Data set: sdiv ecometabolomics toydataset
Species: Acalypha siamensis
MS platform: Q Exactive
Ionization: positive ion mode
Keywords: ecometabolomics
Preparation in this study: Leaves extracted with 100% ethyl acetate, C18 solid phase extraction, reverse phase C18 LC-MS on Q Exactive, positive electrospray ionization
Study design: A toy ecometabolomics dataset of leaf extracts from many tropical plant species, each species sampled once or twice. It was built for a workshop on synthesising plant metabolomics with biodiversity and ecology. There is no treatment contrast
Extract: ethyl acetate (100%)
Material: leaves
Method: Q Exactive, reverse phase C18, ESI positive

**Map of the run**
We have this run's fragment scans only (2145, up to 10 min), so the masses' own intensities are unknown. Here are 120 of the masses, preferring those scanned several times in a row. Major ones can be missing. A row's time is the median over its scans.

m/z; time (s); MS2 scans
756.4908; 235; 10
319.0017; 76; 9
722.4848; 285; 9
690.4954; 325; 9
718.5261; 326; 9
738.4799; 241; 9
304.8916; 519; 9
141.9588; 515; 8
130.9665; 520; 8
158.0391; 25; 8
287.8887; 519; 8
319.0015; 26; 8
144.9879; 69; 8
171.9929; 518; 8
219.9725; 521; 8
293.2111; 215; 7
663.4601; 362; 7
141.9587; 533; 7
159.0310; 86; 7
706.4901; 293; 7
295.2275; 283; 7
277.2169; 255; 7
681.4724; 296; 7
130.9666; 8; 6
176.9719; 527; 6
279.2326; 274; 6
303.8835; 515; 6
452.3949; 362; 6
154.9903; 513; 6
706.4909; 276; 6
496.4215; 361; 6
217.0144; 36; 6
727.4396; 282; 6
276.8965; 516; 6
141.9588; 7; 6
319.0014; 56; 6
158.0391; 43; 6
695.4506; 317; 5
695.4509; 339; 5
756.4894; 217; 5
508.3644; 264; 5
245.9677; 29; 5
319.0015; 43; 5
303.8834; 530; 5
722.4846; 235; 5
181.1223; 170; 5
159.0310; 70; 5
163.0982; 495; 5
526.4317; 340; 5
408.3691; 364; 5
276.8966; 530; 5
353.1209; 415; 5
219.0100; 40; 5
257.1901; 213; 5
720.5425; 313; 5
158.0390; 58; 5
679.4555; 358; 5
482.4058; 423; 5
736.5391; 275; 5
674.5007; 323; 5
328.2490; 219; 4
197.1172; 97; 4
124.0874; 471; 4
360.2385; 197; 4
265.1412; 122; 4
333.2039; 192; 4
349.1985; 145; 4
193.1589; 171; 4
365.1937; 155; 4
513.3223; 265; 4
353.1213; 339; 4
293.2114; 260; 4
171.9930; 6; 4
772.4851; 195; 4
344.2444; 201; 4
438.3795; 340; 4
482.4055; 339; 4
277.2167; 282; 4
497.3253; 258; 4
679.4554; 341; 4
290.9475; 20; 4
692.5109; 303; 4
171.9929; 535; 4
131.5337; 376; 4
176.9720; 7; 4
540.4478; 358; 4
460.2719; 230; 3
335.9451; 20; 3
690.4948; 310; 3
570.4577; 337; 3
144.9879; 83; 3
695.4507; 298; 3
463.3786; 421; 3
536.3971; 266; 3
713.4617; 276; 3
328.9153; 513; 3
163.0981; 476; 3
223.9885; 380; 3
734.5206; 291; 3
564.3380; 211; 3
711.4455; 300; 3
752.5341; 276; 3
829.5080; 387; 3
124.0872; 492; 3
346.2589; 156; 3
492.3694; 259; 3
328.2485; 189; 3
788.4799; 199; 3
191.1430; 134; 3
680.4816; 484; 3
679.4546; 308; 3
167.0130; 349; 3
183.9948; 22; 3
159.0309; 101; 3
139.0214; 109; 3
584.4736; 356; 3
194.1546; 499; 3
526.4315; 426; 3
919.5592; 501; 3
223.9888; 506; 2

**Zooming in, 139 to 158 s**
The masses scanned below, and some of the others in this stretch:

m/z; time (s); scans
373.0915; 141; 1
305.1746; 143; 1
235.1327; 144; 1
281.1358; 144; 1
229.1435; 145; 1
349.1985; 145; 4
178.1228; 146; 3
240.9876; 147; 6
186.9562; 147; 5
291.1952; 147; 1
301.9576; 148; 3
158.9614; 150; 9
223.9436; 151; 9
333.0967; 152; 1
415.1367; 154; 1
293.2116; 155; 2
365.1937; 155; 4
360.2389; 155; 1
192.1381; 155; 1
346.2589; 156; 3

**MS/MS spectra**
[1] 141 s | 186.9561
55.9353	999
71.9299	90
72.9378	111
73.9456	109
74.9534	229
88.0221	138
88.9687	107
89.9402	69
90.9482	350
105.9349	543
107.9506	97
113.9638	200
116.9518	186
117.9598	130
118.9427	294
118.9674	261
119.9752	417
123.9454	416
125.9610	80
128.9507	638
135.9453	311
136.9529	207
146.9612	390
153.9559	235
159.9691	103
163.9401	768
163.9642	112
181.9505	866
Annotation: Reads as inorganic or metal-containing ion.

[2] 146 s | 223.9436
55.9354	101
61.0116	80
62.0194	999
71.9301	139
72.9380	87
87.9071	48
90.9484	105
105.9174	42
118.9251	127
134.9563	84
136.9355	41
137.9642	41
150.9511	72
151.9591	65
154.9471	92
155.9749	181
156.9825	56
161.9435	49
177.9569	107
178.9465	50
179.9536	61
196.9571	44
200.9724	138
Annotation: Reads as inorganic or metal-containing ion.

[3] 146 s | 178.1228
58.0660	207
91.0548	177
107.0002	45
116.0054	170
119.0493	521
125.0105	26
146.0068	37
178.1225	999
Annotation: Ion C11H16NO+, likely [M]+ of C11H16NO; structure open.
Structure candidates for C11H16NO [M]+, most likely first: (2-formylphenyl)methyl-trimethylazanium, C[N+](C)(C)Cc1ccccc1C=O 38% | (3-formylphenyl)methyl-trimethylazanium, C[N+](C)(C)Cc1cccc(C=O)c1 16% | trimethyl(phenacyl)azanium, C[N+](C)(C)CC(=O)c1ccccc1 14% | (4-formylphenyl)methyl-trimethylazanium, C[N+](C)(C)Cc1ccc(C=O)cc1 6% | not listed 26%
Peak assignments: 58.0660 = C3H8N+ | 91.0548 = C7H7+ (C4H9NO lost) | 119.0493 = C8H7O+ (C3H9N lost) | 178.1225 = C11H16NO+ (precursor)

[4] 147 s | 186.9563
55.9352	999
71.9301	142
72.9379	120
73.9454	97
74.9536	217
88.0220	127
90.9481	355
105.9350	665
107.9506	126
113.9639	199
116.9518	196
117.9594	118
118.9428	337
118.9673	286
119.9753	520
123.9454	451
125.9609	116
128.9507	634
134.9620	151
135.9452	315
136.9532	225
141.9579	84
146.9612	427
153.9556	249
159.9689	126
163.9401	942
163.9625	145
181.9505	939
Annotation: Reads as inorganic or metal-containing ion.

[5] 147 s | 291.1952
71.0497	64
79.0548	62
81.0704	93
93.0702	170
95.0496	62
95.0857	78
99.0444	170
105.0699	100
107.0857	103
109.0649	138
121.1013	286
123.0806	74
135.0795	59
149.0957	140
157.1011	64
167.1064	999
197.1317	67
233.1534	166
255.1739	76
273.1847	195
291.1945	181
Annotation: The ion is C18H27O3+.
Peak assignments: 71.0497 = C4H7O+ | 79.0548 = C6H7+ | 81.0704 = C6H9+ | 93.0702 = C7H9+ | 95.0496 = C6H7O+ | 95.0857 = C7H11+ | 99.0444 = C5H7O2+ | 105.0699 = C8H9+ | 107.0857 = C8H11+ | 109.0649 = C7H9O+ | 121.1013 = C9H13+ | 123.0806 = C8H11O+ | 149.0957 = C10H13O+ | 157.1011 = C12H13+ | 167.1064 = C10H15O2+ | 233.1534 = C15H21O2+ (C3H6O lost) | 255.1739 = C18H23O+ (2 H2O lost) | 273.1847 = C18H25O2+ (H2O lost) | 291.1945 = C18H27O3+ (precursor)

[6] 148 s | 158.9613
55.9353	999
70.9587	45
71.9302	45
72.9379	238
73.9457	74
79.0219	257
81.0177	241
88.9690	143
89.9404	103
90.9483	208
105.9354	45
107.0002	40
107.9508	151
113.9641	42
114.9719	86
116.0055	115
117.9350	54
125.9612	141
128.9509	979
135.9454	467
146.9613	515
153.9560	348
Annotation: Reads as salt cluster ion.

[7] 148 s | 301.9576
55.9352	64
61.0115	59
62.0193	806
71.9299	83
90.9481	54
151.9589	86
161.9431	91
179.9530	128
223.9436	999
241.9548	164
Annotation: Reads as inorganic or metal-containing ion.

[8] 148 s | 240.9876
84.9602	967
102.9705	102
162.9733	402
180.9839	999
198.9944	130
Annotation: Reads as inorganic or metal-containing ion.

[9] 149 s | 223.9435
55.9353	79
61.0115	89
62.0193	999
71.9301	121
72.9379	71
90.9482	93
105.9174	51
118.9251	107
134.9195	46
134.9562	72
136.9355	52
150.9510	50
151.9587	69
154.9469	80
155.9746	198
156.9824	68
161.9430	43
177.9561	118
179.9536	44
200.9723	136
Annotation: Reads as inorganic or metal-containing ion.

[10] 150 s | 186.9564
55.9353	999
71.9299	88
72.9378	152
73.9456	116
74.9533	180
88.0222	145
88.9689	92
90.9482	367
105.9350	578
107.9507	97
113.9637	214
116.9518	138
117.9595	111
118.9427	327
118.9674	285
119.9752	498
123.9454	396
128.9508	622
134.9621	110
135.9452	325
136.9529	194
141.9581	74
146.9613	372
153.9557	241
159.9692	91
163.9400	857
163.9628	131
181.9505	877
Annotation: Reads as inorganic or metal-containing ion.

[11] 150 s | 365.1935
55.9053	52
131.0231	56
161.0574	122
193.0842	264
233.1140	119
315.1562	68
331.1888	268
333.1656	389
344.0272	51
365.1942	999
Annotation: Tentative composition C18H30NaO6+. A better scan would help confirm this.

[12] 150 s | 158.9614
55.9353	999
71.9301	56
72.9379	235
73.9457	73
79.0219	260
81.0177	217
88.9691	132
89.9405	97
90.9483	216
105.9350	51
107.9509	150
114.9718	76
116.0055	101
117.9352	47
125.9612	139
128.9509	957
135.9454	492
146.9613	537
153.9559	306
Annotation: Reads as salt cluster ion.

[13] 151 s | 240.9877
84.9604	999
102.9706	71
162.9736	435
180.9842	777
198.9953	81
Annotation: Reads as inorganic or metal-containing ion.

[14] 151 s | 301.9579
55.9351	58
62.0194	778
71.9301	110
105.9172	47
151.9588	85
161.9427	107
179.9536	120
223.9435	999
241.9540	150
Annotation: Reads as inorganic or metal-containing ion.

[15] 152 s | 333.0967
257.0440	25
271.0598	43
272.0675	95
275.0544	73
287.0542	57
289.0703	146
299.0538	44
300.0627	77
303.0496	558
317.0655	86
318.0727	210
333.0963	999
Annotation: Ion C17H17O7+, likely [M+H]+ of C17H16O7; structure open. Class: Benzopyrans.
Structure candidates for C17H16O7 [M+H]+, most likely first: COc1cc2c(=O)c3c(OC)c(OC)c(OC)cc3oc2cc1O 18% | not listed 82%
Peak assignments: 257.0440 = C14H9O5+ (C3H8O2 lost) | 271.0598 = C15H11O5+ (C2H6O2 lost) | 272.0675 = C15H12O5+• | 275.0544 = C14H11O6+ (C3H6O lost) | 289.0703 = C15H13O6+ (C2H4O lost) | 300.0627 = C16H12O6+• | 303.0496 = C15H11O7+ (C2H6 lost) | 317.0655 = C16H13O7+ (CH4 lost) | 318.0727 = C16H14O7+• | 333.0963 = C17H17O7+ (precursor)

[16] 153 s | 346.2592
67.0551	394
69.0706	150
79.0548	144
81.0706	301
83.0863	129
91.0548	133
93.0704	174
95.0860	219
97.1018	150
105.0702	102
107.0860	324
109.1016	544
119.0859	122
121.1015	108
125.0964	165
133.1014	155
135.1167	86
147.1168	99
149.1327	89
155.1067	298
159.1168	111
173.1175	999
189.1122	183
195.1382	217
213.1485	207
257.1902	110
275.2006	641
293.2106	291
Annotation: Ion C18H36NO5+, likely [M+NH4]+ of C18H32O5; structure open. Class: Fatty Acyls.
Peak assignments: 67.0551 = C5H7+ | 69.0706 = C5H9+ | 79.0548 = C6H7+ | 81.0706 = C6H9+ | 83.0863 = C6H11+ | 91.0548 = C7H7+ | 93.0704 = C7H9+ | 95.0860 = C7H11+ | 97.1018 = C7H13+ | 105.0702 = C8H9+ | 107.0860 = C8H11+ | 109.1016 = C8H13+ | 119.0859 = C9H11+ | 121.1015 = C9H13+ | 125.0964 = C8H13O+ | 133.1014 = C10H13+ | 135.1167 = C10H15+ | 147.1168 = C11H15+ | 149.1327 = C11H17+ | 155.1067 = C9H15O2+ | 159.1168 = C12H15+ | 173.1175 = C9H17O3+ | 189.1122 = C9H17O4+ | 213.1485 = C12H21O3+ | 257.1902 = C18H25O+ | 275.2006 = C18H27O2+ | 293.2106 = C18H29O3+ (2 H2O + NH3 lost)

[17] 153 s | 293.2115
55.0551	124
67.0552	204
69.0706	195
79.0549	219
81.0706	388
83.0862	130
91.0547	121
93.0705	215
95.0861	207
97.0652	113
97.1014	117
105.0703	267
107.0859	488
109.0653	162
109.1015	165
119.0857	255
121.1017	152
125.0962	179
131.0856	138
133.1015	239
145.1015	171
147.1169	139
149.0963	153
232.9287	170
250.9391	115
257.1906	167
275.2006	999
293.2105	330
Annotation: Elutes with scan 16, and together they fit one molecule, C18H32O5, as [M+NH4]+ there and [M+H-2H2O]+ here. So this ion is probably C18H29O3+.
Peak assignments: 55.0551 = C4H7+ | 67.0552 = C5H7+ | 69.0706 = C5H9+ | 79.0549 = C6H7+ | 81.0706 = C6H9+ | 83.0862 = C6H11+ | 91.0547 = C7H7+ | 93.0705 = C7H9+ | 95.0861 = C7H11+ | 97.0652 = C6H9O+ | 97.1014 = C7H13+ | 105.0703 = C8H9+ | 107.0859 = C8H11+ | 109.0653 = C7H9O+ | 109.1015 = C8H13+ | 119.0857 = C9H11+ | 121.1017 = C9H13+ | 125.0962 = C8H13O+ | 131.0856 = C10H11+ | 133.1015 = C10H13+ | 145.1015 = C11H13+ | 147.1169 = C11H15+ | 149.0963 = C10H13O+ | 257.1906 = C18H25O+ (2 H2O lost) | 275.2006 = C18H27O2+ (H2O lost) | 293.2105 = C18H29O3+ (precursor)

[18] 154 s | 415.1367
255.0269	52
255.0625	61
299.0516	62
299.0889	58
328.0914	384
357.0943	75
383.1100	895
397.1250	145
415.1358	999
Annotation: Tentative composition C20H24NaO8+.
Peak assignments: 255.0269 = C12H8NaO5+ | 255.0625 = C13H12NaO4+ | 299.0889 = C15H16NaO5+ | 328.0914 = C16H17NaO6+• | 357.0943 = C17H18NaO7+ (C3H6O lost) | 383.1100 = C19H20NaO7+ (CH4O lost) | 397.1250 = C20H22NaO7+ (H2O lost) | 415.1358 = C20H24NaO8+ (precursor)

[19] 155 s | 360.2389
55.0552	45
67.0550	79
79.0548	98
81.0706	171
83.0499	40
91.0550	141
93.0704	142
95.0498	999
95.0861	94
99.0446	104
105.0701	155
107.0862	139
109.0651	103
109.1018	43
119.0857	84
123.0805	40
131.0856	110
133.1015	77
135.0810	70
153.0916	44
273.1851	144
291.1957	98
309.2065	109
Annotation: Ion C18H34NO6+, likely [M+NH4]+ of C18H30O6; structure open.
Peak assignments: 55.0552 = C4H7+ | 67.0550 = C5H7+ | 79.0548 = C6H7+ | 81.0706 = C6H9+ | 83.0499 = C5H7O+ | 91.0550 = C7H7+ | 93.0704 = C7H9+ | 95.0498 = C6H7O+ | 95.0861 = C7H11+ | 99.0446 = C5H7O2+ | 105.0701 = C8H9+ | 107.0862 = C8H11+ | 109.0651 = C7H9O+ | 109.1018 = C8H13+ | 119.0857 = C9H11+ | 123.0805 = C8H11O+ | 131.0856 = C10H11+ | 133.1015 = C10H13+ | 135.0810 = C9H11O+ | 153.0916 = C9H13O2+

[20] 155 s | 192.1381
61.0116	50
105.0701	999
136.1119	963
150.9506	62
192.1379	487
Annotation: [M+H]+ of C12H17NO, probably N-methyl-N-(2-phenylethyl)propanamide, CCC(=O)N(C)CCc1ccccc1. Class: Benzene and substituted derivatives.
Structure candidates for C12H17NO [M+H]+, most likely first: N-methyl-N-(2-phenylethyl)propanamide, CCC(=O)N(C)CCc1ccccc1 72% | not listed 28%
Peak assignments: 105.0701 = C8H9+ from *CCc1ccccc1 | 136.1119 = C9H14N+ from *N(C)CCc1ccccc1 | 192.1379 = C12H18NO+ (precursor)

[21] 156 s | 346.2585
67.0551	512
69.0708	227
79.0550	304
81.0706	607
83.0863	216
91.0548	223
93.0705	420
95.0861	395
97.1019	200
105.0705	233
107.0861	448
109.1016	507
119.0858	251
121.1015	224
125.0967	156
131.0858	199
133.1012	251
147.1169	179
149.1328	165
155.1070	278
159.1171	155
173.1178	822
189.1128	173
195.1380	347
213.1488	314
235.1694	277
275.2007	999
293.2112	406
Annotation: Ion C18H36NO5+, likely [M+NH4]+ of C18H32O5; structure open. Class: Fatty Acyls.
Peak assignments: 67.0551 = C5H7+ | 69.0708 = C5H9+ | 79.0550 = C6H7+ | 81.0706 = C6H9+ | 83.0863 = C6H11+ | 91.0548 = C7H7+ | 93.0705 = C7H9+ | 95.0861 = C7H11+ | 97.1019 = C7H13+ | 105.0705 = C8H9+ | 107.0861 = C8H11+ | 109.1016 = C8H13+ | 119.0858 = C9H11+ | 121.1015 = C9H13+ | 125.0967 = C8H13O+ | 131.0858 = C10H11+ | 133.1012 = C10H13+ | 147.1169 = C11H15+ | 149.1328 = C11H17+ | 155.1070 = C9H15O2+ | 159.1171 = C12H15+ | 173.1178 = C9H17O3+ | 189.1128 = C9H17O4+ | 213.1488 = C12H21O3+ | 235.1694 = C15H23O2+ | 275.2007 = C18H27O2+ | 293.2112 = C18H29O3+ (2 H2O + NH3 lost)

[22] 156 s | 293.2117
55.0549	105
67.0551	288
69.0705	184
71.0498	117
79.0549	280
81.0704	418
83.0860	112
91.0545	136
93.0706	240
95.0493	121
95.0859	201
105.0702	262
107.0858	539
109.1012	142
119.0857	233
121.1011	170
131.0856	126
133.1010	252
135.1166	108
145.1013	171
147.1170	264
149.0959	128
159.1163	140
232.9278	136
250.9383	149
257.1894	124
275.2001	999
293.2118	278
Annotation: Appears at about the same time as scan 16, and the two masses fit one molecule, C18H32O5, as [M+NH4]+ there and [M+H-2H2O]+ here. The ion is then C18H29O3+.
Peak assignments: 55.0549 = C4H7+ | 67.0551 = C5H7+ | 69.0705 = C5H9+ | 71.0498 = C4H7O+ | 79.0549 = C6H7+ | 81.0704 = C6H9+ | 83.0860 = C6H11+ | 91.0545 = C7H7+ | 93.0706 = C7H9+ | 95.0493 = C6H7O+ | 95.0859 = C7H11+ | 105.0702 = C8H9+ | 107.0858 = C8H11+ | 109.1012 = C8H13+ | 119.0857 = C9H11+ | 121.1011 = C9H13+ | 131.0856 = C10H11+ | 133.1010 = C10H13+ | 135.1166 = C10H15+ | 145.1013 = C11H13+ | 147.1170 = C11H15+ | 149.0959 = C10H13O+ | 257.1894 = C18H25O+ (2 H2O lost) | 275.2001 = C18H27O2+ (H2O lost) | 293.2118 = C18H29O3+ (precursor)

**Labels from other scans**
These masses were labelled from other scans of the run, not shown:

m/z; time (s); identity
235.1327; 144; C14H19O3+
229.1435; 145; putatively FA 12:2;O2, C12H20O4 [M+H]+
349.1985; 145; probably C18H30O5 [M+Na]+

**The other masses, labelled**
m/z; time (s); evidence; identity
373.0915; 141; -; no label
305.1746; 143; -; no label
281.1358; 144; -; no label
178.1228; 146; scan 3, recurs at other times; probably C11H16NO [M]+ (perhaps background, or a peak's tail)
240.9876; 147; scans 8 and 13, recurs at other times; probably an inorganic or metal-containing ion (perhaps background, or a peak's tail)
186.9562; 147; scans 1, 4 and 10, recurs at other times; probably an inorganic or metal-containing ion (perhaps background, or a peak's tail)
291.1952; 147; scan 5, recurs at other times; C18H27O3+ (perhaps background, or a peak's tail)
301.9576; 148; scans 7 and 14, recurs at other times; probably an inorganic or metal-containing ion (perhaps background, or a peak's tail)
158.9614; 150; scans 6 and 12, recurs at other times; probably a salt cluster ion (perhaps background, or a peak's tail)
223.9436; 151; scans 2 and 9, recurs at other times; probably an inorganic or metal-containing ion (perhaps background, or a peak's tail)
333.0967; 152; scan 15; probably C17H16O7 [M+H]+
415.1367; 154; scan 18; tentatively C20H24NaO8+
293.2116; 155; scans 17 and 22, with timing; probably [M+H-2H2O]+ of the molecule that gives 346.2589 (C18H32O5)
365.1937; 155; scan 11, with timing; probably [M+Na]+ of the molecule that gives 360.2389 (C18H30O6)
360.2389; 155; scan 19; probably C18H30O6 [M+NH4]+
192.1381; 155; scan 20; likely N-methyl-N-(2-phenylethyl)propanamide, C12H17NO [M+H]+
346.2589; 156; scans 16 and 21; probably C18H32O5 [M+NH4]+

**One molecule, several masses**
- At 155 s, 2 masses probably come from one molecule, C18H30O6: 360.2389 [M+NH4]+ and 365.1937 [M+Na]+.
- At 156 s, 2 masses probably come from one molecule, C18H32O5: 346.2589 [M+NH4]+ and 293.2116 [M+H-2H2O]+.